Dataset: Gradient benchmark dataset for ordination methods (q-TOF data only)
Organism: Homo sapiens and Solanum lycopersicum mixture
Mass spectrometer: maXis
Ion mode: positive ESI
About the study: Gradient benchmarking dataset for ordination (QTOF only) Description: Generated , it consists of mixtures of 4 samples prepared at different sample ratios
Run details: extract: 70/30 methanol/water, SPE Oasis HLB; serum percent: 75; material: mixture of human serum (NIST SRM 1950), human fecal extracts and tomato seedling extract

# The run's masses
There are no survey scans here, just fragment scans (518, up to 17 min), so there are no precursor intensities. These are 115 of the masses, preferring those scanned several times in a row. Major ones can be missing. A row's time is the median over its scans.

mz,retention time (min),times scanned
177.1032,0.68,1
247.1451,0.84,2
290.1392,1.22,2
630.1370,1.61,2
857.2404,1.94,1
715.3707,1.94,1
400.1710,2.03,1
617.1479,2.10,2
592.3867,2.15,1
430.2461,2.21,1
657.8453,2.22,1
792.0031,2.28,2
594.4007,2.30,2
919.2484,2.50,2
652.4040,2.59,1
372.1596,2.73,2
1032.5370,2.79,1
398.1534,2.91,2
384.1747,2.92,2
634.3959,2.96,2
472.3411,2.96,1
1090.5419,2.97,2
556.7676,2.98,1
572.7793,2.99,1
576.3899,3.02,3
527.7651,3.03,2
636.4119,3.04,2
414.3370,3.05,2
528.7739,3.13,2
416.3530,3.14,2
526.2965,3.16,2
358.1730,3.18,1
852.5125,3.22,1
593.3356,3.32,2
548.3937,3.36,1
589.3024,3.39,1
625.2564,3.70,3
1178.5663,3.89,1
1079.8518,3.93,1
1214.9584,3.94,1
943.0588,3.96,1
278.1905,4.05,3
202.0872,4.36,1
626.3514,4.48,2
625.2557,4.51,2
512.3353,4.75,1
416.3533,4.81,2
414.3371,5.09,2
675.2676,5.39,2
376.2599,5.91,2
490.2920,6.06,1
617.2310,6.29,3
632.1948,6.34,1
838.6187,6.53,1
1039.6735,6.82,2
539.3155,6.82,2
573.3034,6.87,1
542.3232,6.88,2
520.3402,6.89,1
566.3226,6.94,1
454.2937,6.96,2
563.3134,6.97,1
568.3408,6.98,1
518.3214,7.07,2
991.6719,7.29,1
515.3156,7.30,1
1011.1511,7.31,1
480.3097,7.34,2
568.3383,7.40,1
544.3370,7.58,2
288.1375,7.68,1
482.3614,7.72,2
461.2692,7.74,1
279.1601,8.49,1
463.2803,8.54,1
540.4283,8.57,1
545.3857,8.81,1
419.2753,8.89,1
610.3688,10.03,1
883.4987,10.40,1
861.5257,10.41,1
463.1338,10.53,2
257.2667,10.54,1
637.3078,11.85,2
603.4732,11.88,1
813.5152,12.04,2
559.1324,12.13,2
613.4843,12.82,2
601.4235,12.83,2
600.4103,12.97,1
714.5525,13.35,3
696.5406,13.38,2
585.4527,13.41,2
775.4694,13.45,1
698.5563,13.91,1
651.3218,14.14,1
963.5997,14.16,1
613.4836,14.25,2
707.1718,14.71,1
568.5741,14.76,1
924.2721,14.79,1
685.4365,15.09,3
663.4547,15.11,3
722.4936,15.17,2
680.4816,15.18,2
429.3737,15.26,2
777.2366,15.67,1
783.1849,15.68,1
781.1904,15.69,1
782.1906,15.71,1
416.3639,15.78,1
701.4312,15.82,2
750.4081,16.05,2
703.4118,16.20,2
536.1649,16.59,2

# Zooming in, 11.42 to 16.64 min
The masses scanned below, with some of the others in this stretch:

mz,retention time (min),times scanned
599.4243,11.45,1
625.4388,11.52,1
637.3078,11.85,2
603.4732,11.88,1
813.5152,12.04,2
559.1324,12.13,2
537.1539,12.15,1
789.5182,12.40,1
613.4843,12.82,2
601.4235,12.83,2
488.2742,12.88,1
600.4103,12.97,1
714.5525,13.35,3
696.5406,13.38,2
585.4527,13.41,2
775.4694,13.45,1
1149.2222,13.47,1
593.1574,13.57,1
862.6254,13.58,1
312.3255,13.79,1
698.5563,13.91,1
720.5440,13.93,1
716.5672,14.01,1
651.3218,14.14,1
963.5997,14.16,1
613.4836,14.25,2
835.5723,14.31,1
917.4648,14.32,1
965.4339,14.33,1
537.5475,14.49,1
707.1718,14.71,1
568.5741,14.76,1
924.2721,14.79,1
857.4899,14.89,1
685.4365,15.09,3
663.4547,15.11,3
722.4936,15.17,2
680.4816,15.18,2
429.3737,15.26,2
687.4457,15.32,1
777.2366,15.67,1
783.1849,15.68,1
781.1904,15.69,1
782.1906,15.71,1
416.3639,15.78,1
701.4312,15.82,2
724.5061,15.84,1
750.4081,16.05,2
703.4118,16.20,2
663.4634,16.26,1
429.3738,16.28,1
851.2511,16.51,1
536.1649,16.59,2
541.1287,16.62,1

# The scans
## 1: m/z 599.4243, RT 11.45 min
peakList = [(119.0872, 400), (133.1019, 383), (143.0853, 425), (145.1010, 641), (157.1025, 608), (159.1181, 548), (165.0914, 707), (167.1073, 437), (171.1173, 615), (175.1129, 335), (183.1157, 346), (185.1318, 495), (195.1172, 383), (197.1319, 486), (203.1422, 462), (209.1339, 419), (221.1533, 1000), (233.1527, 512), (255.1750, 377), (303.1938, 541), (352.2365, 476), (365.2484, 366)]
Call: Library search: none. No formula scored well. By mass alone: 171.1173 C13H15+, 145.1010 C11H13+, 143.0853 C11H11+, 133.1019 C10H13+.

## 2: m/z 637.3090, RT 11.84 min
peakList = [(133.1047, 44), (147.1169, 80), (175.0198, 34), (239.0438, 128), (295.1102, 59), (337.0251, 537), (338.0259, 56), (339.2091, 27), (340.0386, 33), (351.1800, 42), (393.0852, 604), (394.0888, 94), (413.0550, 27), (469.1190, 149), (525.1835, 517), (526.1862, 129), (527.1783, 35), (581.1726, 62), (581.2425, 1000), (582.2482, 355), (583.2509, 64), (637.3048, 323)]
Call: Best ion formula, uncertain: C33H51O8P2+. Confidence 0.58.
Peak assignments: 637.3048 C33H51O8P2+ precursor; 581.2425 C29H43O8P2+ loss of C4H8; 525.1835 C25H35O8P2+; 469.1190 C21H27O8P2+; 393.0852 C15H23O8P2+; 295.1102 C15H20O4P+; 239.0438 C4H17O7P2+; 147.1169 C11H15+
Structure candidates for C33H50O8P2 [M+H]+, most likely first: CC(C)(C)c1ccc(OP2(=O)OCC3(CO2)COP(=O)(Oc2ccc(C(C)(C)C)cc2C(C)(C)C)OC3)c(C(C)(C)C)c1, p=47%; none of these, p=53%

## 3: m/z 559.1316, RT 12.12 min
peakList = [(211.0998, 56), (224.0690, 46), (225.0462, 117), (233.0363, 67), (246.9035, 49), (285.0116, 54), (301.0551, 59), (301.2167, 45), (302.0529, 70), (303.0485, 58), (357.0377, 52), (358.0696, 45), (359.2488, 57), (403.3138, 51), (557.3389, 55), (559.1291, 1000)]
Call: Likely siloxane background ion. A better scan would help confirm this. Confidence 0.93.

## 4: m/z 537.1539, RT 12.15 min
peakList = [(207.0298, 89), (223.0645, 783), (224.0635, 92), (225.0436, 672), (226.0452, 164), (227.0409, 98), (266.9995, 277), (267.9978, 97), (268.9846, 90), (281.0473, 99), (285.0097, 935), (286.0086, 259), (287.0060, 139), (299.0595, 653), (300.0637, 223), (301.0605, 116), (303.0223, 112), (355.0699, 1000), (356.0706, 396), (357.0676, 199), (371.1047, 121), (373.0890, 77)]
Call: Likely siloxane background ion. Confidence 0.95.

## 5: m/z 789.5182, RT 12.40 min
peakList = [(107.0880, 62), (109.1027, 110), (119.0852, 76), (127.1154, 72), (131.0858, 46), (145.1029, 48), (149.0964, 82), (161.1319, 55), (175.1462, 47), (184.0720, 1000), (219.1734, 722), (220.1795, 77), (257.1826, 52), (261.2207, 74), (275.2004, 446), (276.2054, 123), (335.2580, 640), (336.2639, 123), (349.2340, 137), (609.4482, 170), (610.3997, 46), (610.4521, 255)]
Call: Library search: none. No formula scored well. By mass alone: 161.1319 C12H17+, 149.0964 C10H13O+, 119.0852 C9H11+.

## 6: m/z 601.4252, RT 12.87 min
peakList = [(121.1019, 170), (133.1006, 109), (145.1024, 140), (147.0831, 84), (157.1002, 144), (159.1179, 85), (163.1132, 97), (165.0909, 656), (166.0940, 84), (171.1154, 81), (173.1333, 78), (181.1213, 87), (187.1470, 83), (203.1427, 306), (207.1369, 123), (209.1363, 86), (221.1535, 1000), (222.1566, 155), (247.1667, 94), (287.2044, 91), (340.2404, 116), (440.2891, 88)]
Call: Ion formula C40H57O4+; adduct and structure open. Confidence 0.94. Class: Prenol lipids. A better scan would help confirm this.
Peak assignments: 340.2404 C23H32O2+•; 221.1535 C14H21O2+; 203.1427 C14H19O+; 173.1333 C13H17+; 165.0909 C10H13O2+; 159.1179 C12H15+; 133.1006 C10H13+; 121.1019 C9H13+

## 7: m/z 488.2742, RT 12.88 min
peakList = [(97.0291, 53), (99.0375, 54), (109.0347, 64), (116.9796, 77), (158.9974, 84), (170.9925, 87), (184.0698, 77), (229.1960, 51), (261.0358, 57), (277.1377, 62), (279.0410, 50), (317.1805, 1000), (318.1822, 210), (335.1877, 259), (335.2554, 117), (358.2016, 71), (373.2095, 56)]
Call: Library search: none. Candidate ion formulas, none certain: C22H44NNaO7P+ 0.33. By mass alone: 97.0291 C5H5O2+.

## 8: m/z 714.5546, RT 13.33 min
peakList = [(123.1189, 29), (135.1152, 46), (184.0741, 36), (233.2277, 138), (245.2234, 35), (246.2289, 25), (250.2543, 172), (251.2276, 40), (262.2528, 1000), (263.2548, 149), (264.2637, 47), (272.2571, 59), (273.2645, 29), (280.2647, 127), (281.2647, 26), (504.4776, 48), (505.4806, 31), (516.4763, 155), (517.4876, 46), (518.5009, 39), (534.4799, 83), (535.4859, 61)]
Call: Ion C40H76NO9+, likely [M+H]+ of C40H75NO9; structure open. Confidence 0.97. Class: Sphingolipids.
Peak assignments: 535.4859 C38H63O+; 516.4763 C34H62NO2+; 504.4776 C33H62NO2+; 280.2647 C18H34NO+; 262.2528 C18H32N+; 250.2543 C17H32N+; 233.2277 C17H29+

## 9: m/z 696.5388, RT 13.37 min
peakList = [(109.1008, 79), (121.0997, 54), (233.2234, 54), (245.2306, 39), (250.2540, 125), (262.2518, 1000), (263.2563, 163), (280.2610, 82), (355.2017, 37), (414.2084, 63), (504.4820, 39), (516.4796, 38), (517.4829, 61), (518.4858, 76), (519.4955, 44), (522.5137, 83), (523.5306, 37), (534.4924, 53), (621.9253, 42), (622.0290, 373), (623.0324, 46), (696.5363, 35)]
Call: Tentatively the lipid HexCer 34:3;O2 (C40H73NO8, [M+H]+). A better scan would help confirm this. Confidence 0.58.
Peak assignments: 696.5363 C40H74NO8+ precursor; 519.4955 C38H63+; 517.4829 C31H65O5+; 262.2518 C18H32N+; 250.2540 C17H32N+; 109.1008 C8H13+

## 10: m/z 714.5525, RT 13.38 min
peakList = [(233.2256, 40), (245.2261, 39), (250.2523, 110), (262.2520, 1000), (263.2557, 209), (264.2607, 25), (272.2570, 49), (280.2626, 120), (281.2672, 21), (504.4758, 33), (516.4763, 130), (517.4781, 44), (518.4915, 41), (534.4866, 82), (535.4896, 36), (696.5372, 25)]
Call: Ion C40H76NO9+, likely [M+H]+ of C40H75NO9; structure open. Confidence 0.99. Class: Sphingolipids.
Peak assignments: 534.4866 C34H64NO3+; 518.4915 C34H64NO2+; 516.4763 C34H62NO2+; 280.2626 C18H34NO+; 262.2520 C18H32N+; 250.2523 C17H32N+

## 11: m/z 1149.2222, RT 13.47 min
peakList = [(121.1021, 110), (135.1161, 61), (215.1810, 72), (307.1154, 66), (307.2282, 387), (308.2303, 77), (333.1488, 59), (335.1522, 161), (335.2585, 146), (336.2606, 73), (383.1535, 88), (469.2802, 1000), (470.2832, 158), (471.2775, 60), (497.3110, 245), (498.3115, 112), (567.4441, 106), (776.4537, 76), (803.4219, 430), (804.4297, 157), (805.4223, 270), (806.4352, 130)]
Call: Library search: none. No formula scored well. By mass alone: 135.1161 C10H15+, 121.1021 C9H13+.

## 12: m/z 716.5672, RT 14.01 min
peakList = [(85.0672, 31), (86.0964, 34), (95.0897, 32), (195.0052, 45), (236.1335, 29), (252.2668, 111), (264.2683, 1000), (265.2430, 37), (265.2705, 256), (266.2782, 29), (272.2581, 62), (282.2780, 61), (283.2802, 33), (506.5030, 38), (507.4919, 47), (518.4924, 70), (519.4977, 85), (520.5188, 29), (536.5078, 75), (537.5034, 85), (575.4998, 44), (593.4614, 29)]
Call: Ion C40H78NO9+, likely [M+H]+ of C40H77NO9; structure open. A better scan would help confirm this. Confidence 0.92.
Peak assignments: 537.5034 C38H65O+; 518.4924 C34H64NO2+; 507.4919 C37H63+; 282.2780 C18H36NO+; 272.2581 C16H34NO2+; 264.2683 C18H34N+

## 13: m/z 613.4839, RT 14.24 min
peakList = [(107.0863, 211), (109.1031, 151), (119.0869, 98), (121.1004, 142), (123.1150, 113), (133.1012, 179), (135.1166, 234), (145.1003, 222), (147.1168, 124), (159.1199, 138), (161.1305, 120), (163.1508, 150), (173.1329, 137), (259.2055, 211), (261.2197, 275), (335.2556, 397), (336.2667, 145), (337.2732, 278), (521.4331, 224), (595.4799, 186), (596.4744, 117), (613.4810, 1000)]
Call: Ion formula C39H65O5+; adduct and structure open. A better scan would help confirm this.

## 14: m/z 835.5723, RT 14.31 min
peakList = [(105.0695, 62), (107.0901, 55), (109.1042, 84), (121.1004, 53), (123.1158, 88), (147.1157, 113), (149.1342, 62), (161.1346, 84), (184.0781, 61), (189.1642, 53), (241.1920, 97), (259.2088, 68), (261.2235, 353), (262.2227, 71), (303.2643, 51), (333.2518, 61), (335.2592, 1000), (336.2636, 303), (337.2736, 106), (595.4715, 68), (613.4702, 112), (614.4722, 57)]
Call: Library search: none. No formula scored well. By mass alone: 121.1004 C9H13+, 105.0695 C8H9+.

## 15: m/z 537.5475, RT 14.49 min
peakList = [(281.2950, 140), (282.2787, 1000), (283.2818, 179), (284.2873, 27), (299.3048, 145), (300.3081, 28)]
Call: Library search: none. Candidate ion formulas, none certain: C33H69N4O+ 0.20.

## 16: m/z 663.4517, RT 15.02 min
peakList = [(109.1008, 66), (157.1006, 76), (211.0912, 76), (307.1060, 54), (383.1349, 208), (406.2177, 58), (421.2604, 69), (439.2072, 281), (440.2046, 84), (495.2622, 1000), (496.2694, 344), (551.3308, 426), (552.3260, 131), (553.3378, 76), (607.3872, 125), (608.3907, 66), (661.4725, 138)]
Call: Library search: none. No formula scored well. Mass differences fit C4H8 to 607.3872. By mass alone: 157.1006 C12H13+, 109.1008 C8H13+.

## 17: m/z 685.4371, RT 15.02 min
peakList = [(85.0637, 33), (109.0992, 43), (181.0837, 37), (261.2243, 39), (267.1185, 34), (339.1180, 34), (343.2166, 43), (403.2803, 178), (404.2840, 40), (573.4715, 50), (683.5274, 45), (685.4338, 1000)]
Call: Best ion formula, uncertain: C42H63NaO4P+. This ion alone may not settle the call.

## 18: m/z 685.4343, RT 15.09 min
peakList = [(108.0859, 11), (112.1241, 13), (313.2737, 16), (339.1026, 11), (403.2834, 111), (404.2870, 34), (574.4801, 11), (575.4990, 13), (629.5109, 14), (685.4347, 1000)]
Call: Ion formula C42H63NaO4P+; adduct and structure open. This ion alone may not settle the call.

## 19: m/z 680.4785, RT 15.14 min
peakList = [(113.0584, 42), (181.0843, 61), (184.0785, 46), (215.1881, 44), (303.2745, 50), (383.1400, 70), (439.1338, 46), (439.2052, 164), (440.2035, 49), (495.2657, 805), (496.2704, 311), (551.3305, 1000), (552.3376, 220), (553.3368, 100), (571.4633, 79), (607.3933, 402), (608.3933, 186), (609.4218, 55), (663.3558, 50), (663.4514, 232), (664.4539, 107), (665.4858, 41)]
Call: [M+NH4]+ of C42H63O4P, probably Tris(2,4-di-tert-butylphenyl)phosphate, CC(C)(C)c1ccc(OP(=O)(Oc2ccc(C(C)(C)C)cc2C(C)(C)C)Oc2ccc(C(C)(C)C)cc2C(C)(C)C)c(C(C)(C)C)c1. Confidence 0.79. Class: Organic phosphoric acids and derivatives.
Peak assignments: 663.4514 C42H64O4P+ loss of NH3; 607.3933 C38H56O4P+ loss of C4H11N; 552.3376 C34H49O4P+•; 551.3305 C34H48O4P+; 495.2657 C30H40O4P+; 439.2052 C26H32O4P+; 383.1400 C22H24O4P+
Structure candidates for C42H63O4P [M+NH4]+, most likely first: Tris(2,4-di-tert-butylphenyl)phosphate, CC(C)(C)c1ccc(OP(=O)(Oc2ccc(C(C)(C)C)cc2C(C)(C)C)Oc2ccc(C(C)(C)C)cc2C(C)(C)C)c(C(C)(C)C)c1, p=79%; none of these, p=21%

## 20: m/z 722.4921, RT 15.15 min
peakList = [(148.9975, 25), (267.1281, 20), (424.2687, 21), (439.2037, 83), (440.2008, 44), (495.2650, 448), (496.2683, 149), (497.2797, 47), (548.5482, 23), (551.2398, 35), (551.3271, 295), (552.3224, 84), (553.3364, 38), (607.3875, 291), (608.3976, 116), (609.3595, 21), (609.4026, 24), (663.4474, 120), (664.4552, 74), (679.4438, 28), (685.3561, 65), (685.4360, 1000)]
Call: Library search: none. No formula scored well.

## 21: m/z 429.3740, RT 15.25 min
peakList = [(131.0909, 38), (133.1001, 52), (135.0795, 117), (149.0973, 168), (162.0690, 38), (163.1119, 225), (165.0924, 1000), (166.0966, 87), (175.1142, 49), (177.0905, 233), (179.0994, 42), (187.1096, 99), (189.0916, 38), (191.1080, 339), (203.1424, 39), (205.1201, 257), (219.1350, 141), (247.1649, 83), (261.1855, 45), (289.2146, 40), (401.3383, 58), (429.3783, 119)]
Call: Ion formula C29H49O2+; adduct and structure open. A better scan would help confirm this.

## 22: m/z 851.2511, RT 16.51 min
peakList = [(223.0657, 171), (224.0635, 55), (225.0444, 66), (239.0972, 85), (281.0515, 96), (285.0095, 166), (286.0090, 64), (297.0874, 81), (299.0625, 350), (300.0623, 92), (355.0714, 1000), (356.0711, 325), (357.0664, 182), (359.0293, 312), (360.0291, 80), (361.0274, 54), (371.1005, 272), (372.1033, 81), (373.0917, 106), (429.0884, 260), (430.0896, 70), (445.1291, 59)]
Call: Likely siloxane background ion. Confidence 0.95.

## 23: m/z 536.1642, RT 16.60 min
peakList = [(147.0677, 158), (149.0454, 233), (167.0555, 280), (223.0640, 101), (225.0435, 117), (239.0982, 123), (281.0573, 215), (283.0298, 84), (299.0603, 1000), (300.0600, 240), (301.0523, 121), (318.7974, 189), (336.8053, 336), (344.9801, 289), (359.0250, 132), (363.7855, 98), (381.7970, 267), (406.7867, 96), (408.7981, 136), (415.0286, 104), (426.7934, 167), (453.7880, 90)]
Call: Likely siloxane background ion. A better scan would help confirm this. Confidence 0.84.

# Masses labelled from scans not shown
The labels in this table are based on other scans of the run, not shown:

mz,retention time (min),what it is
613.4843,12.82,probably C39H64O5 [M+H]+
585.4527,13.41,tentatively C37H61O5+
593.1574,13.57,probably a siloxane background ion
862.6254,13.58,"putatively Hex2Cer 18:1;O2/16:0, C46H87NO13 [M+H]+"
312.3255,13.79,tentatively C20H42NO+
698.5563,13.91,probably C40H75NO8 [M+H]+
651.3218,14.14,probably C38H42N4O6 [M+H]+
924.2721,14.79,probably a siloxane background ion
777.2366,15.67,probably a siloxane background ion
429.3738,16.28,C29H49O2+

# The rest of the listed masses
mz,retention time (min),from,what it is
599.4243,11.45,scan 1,unknown
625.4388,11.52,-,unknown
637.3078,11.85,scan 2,tentatively C33H51O8P2+
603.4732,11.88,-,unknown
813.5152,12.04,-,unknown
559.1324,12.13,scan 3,probably a siloxane background ion
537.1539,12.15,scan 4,probably a siloxane background ion
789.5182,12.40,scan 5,unknown
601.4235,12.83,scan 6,probably C40H57O4+
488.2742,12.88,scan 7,unknown
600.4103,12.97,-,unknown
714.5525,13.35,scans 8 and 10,probably C40H75NO9 [M+H]+
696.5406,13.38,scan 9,"tentatively HexCer 34:3;O2, C40H73NO8 [M+H]+"
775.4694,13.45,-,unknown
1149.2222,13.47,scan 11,unknown
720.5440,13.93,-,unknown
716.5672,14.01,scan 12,probably C40H77NO9 [M+H]+
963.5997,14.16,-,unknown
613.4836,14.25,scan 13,probably C39H65O5+
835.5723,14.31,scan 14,unknown
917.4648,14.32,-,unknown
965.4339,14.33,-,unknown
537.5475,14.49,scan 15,unknown
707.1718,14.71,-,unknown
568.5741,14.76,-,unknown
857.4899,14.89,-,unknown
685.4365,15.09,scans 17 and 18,tentatively C42H63NaO4P+
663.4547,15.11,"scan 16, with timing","probably [M+H]+ of the molecule that gives 680.4816 (likely Tris(2,4-di-tert-butylphenyl)phosphate), usually a lab contaminant"
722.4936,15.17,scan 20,unknown
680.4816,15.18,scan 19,"likely Tris(2,4-di-tert-butylphenyl)phosphate, C42H63O4P [M+NH4]+, usually a lab contaminant"
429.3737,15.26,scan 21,probably C29H49O2+
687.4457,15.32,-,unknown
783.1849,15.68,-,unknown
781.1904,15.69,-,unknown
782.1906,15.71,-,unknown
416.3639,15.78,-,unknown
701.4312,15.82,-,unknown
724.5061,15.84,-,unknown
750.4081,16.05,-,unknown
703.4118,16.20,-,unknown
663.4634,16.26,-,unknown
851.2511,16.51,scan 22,probably a siloxane background ion
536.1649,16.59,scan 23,probably a siloxane background ion
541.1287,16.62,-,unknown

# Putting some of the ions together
- At 15.18 min, 2 masses probably come from one molecule, likely Tris(2,4-di-tert-butylphenyl)phosphate (C42H63O4P), usually a lab contaminant: 680.4816 [M+NH4]+ and 663.4547 [M+H]+.